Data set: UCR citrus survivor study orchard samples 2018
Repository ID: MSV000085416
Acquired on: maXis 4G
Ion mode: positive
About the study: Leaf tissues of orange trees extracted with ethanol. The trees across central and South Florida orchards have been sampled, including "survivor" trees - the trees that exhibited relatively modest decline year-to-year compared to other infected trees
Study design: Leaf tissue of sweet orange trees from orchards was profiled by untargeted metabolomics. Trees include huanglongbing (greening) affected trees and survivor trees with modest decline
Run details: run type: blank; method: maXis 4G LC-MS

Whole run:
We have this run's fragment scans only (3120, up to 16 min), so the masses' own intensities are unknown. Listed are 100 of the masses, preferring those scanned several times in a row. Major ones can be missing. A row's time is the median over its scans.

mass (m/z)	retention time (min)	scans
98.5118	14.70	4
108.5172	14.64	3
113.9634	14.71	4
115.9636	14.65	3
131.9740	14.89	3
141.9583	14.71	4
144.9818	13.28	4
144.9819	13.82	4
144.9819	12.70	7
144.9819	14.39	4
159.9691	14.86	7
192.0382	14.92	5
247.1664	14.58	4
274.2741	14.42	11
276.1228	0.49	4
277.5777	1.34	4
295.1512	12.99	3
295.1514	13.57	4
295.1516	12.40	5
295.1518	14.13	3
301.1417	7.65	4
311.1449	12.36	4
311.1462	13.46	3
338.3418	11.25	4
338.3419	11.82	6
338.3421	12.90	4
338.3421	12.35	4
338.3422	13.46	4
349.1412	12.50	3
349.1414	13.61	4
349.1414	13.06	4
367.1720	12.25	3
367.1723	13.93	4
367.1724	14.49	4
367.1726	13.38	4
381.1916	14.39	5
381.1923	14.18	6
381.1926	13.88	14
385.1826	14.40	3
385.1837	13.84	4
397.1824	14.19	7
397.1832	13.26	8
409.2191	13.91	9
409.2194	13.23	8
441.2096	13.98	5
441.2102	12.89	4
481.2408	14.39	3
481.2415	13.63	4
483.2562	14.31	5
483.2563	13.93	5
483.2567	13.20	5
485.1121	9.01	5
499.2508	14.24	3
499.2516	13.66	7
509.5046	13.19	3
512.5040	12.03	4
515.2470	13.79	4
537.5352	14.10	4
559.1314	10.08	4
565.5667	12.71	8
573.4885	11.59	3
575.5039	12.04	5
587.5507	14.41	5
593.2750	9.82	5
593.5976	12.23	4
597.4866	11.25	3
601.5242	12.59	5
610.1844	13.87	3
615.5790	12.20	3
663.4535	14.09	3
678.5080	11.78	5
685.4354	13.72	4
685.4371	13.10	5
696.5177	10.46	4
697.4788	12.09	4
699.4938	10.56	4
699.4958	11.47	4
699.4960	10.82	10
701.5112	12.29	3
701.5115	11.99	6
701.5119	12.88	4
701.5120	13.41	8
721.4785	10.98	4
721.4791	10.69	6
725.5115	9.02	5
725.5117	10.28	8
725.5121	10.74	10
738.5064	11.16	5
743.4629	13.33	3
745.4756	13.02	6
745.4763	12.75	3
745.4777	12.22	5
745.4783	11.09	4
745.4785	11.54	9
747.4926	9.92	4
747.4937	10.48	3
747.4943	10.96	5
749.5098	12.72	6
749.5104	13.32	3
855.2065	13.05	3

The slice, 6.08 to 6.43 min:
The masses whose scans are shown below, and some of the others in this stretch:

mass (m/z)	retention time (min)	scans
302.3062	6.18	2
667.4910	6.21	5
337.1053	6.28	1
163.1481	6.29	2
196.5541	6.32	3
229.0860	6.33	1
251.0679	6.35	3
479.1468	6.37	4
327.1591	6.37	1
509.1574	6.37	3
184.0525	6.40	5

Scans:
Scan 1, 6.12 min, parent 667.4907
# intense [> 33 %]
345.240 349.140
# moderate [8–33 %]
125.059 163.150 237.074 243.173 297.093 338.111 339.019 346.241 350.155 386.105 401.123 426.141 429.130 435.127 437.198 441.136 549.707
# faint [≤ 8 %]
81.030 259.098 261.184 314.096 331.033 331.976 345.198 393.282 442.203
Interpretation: Best ion formula, uncertain: C40H68NaO6+.
Peaks: 81.030 = C3H6NaO+; 125.059 = C7H9O2+; 237.074 = C10H14NaO5+; 261.184 = C17H25O2+; 345.240 = C20H34NaO3+

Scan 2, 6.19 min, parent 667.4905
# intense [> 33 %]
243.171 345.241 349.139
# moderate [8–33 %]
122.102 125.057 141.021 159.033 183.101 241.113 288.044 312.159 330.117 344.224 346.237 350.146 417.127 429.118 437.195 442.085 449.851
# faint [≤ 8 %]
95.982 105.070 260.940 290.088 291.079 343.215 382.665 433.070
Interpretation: Best ion formula, uncertain: C40H68NaO6+. This scan alone may not settle the call.
Peaks: 105.070 = C8H9+; 125.057 = C5H10NaO2+; 183.101 = C10H15O3+; 243.171 = C15H24NaO+

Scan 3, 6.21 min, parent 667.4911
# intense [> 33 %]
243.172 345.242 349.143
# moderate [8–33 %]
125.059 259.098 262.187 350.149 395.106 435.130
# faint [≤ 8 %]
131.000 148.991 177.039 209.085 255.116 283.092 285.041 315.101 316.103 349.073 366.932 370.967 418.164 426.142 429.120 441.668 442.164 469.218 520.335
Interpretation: Best ion formula, uncertain: C40H68NaO6+. This scan alone may not settle the call.
Peaks: 125.059 = C7H9O2+; 177.039 = C6H9O6+; 243.172 = C15H24NaO+; 255.116 = C20H15+; 259.098 = C15H15O4+; 345.242 = C22H33O3+

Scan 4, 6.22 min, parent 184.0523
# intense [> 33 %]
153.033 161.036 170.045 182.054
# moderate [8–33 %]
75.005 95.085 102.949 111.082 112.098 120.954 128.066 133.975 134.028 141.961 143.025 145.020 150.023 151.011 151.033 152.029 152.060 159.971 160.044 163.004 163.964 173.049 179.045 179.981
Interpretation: Small ions: 95.085 C7H11+.

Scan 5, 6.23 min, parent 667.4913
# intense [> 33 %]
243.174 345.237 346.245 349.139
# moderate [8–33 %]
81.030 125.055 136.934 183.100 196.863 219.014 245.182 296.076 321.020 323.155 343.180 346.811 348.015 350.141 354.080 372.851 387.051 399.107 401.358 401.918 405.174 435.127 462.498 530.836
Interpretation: Best ion formula, uncertain: C40H68NaO6+. This scan alone may not settle the call.

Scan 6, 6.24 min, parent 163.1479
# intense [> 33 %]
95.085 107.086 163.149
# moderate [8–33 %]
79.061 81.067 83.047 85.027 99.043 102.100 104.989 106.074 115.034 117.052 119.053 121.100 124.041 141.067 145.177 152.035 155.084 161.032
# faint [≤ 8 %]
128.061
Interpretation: Best ion formula, uncertain: C12H19+.

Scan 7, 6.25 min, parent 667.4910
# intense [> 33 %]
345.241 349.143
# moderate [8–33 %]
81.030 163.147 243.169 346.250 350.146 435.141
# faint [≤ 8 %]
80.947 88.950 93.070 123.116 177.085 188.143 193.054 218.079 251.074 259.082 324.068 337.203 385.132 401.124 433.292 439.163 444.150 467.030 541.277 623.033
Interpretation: Best ion formula, uncertain: C40H68NaO6+. This scan alone may not settle the call.

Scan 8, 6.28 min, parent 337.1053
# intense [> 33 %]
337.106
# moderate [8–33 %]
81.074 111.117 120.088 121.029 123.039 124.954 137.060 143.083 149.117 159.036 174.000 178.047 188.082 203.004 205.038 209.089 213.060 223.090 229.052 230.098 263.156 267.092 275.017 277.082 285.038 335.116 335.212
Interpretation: Best ion formula, uncertain: C20H17O5+. Possibly formed in the source. Some main peaks are unassigned, so the spectrum may be mixed.

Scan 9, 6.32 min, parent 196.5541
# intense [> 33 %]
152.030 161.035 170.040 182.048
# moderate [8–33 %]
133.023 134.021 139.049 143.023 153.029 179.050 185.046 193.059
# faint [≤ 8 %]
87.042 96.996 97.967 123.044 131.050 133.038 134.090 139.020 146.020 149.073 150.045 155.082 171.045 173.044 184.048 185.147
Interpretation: Unknown.

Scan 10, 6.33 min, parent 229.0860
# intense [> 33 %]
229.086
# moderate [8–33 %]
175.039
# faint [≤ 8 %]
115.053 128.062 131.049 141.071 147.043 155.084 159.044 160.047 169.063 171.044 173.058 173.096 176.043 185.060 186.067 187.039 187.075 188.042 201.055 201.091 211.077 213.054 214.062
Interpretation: Composition C14H13O3+; not identified further. Likely class: Coumarins and derivatives.
Peaks: 131.049 = C9H7O+ (C5H6O2 lost); 141.071 = C11H9+ (C3H4O3 lost); 147.043 = C9H7O2+ (C5H6O lost); 159.044 = C10H7O2+ (C4H6O lost); 171.044 = C11H7O2+ (C3H6O lost); 173.096 = C12H13O+ (C2O2 lost); 175.039 = C10H7O3+ (C4H6 lost); 185.060 = C12H9O2+ (C2H4O lost); 187.039 = C11H7O3+ (C3H6 lost); 187.075 = C12H11O2+ (C2H2O lost); 201.055 = C12H9O3+ (C2H4 lost); 201.091 = C13H13O2+ (CO lost); 213.054 = C13H9O3+ (CH4 lost); 214.062 = C13H10O3+•; 229.086 = precursor

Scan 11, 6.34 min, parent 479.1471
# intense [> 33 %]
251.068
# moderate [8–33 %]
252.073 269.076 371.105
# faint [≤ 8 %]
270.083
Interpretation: Best ion formula, uncertain: C28H24NaO6+. This scan alone may not settle the call.
Peaks: 251.068 = C14H12NaO3+

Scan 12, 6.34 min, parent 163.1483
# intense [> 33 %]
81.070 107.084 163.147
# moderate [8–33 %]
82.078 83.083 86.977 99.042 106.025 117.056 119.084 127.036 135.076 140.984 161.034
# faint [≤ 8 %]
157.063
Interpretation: Best ion formula, uncertain: C12H19+. This scan alone may not settle the call.

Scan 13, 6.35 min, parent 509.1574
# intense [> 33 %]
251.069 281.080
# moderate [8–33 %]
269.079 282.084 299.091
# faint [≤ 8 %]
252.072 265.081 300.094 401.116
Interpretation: Likely formula C29H26O7 ([M+Na]+, ion C29H26NaO7+). This scan alone may not settle the call.
Peaks: 281.080 = C17H13O4+; 299.091 = C17H15O5+

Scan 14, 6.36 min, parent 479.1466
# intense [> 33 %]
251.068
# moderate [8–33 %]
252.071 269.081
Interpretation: Composition C28H24NaO6+; not identified further. Likely class: Coumarins and derivatives.
Peaks: 251.068 = C14H12NaO3+; 269.081 = C16H13O4+

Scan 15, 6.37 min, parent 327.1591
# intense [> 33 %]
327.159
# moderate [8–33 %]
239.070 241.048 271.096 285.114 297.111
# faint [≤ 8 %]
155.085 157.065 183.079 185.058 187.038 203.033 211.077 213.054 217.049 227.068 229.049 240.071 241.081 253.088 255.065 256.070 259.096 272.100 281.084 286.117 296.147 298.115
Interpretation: Likely formula C20H22O4 ([M+H]+, ion C20H23O4+).
Peaks: 155.085 = C12H11+ (C8H12O4 lost); 157.065 = C11H9O+ (C9H14O3 lost); 187.038 = C11H7O3+ (C9H16O lost); 203.033 = C11H7O4+ (C9H16 lost); 213.054 = C13H9O3+ (C7H14O lost); 217.049 = C12H9O4+ (C8H14 lost); 229.049 = C13H9O4+ (C7H14 lost); 239.070 = C15H11O3+ (C5H12O lost); 241.048 = C14H9O4+ (C6H14 lost); 255.065 = C15H11O4+ (C5H12 lost); 259.096 = C15H15O4+ (C5H8 lost); 271.096 = C16H15O4+ (C4H8 lost); 297.111 = C18H17O4+ (C2H6 lost); 327.159 = precursor
Candidates for C20H22O4 [M+H]+, with the chance of each: 0.29 Dentatin, C=CC(C)(C)c1c2c(c(OC)c3ccc(=O)oc13)C=CC(C)(C)O2; 0.17 C=CC(C)(C)c1c(OC)c2c(c3ccc(=O)oc13)OC(C)(C)C=C2; 0.54 not listed

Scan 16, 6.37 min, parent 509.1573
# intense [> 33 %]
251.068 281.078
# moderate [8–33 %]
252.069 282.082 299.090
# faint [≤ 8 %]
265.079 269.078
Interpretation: Likely formula C29H26O7 ([M+Na]+, ion C29H26NaO7+). This scan alone may not settle the call.
Peaks: 251.068 = C14H12NaO3+; 269.078 = C14H14NaO4+; 281.078 = C15H14NaO4+

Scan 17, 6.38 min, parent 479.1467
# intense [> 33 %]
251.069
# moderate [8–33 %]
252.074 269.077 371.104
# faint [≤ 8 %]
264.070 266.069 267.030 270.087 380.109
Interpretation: Composition C28H24NaO6+; not identified further.
Peaks: 251.069 = C14H12NaO3+; 269.077 = C14H14NaO4+; 371.104 = C25H16NaO2+ (C3H8O4 lost)

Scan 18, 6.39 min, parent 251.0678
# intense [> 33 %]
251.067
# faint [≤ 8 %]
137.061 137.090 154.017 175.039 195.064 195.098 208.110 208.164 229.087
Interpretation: Composition C14H12NaO3+; not identified further. Another ion of the same compound would help confirm this.

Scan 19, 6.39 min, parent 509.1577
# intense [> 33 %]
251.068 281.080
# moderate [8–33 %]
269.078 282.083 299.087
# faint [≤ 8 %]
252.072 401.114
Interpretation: Likely formula C29H26O7 ([M+Na]+, ion C29H26NaO7+). This scan alone may not settle the call.
Peaks: 251.068 = C14H12NaO3+; 269.078 = C14H14NaO4+; 299.087 = C15H16NaO5+; 401.114 = C26H18NaO3+ (C3H8O4 lost)

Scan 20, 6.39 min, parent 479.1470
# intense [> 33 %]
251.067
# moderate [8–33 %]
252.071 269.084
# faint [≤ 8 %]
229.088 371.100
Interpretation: Best ion formula, uncertain: C28H24NaO6+. This scan alone may not settle the call.
Peaks: 251.067 = C14H12NaO3+

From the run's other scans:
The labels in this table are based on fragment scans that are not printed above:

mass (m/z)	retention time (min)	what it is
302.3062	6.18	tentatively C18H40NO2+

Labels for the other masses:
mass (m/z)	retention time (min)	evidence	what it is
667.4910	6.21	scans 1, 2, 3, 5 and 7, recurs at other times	tentatively C40H68NaO6+ (perhaps background, or a peak's tail)
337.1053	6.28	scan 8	tentatively C20H17O5+ (the spectrum may be mixed)
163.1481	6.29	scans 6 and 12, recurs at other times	tentatively C12H19+ (perhaps background, or a peak's tail)
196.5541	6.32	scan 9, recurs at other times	not assigned (perhaps background, or a peak's tail)
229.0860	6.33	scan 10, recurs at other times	C14H13O3+ (perhaps background, or a peak's tail)
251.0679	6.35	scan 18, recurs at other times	probably C14H12NaO3+ (perhaps background, or a peak's tail)
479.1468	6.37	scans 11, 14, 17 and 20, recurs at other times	tentatively C28H24NaO6+ (perhaps background, or a peak's tail)
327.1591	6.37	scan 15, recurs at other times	probably C20H22O4 [M+H]+ (perhaps background, or a peak's tail)
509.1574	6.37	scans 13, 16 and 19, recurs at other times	probably C29H26O7 [M+Na]+ (perhaps background, or a peak's tail)
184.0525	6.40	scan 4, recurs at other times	not assigned (perhaps background, or a peak's tail)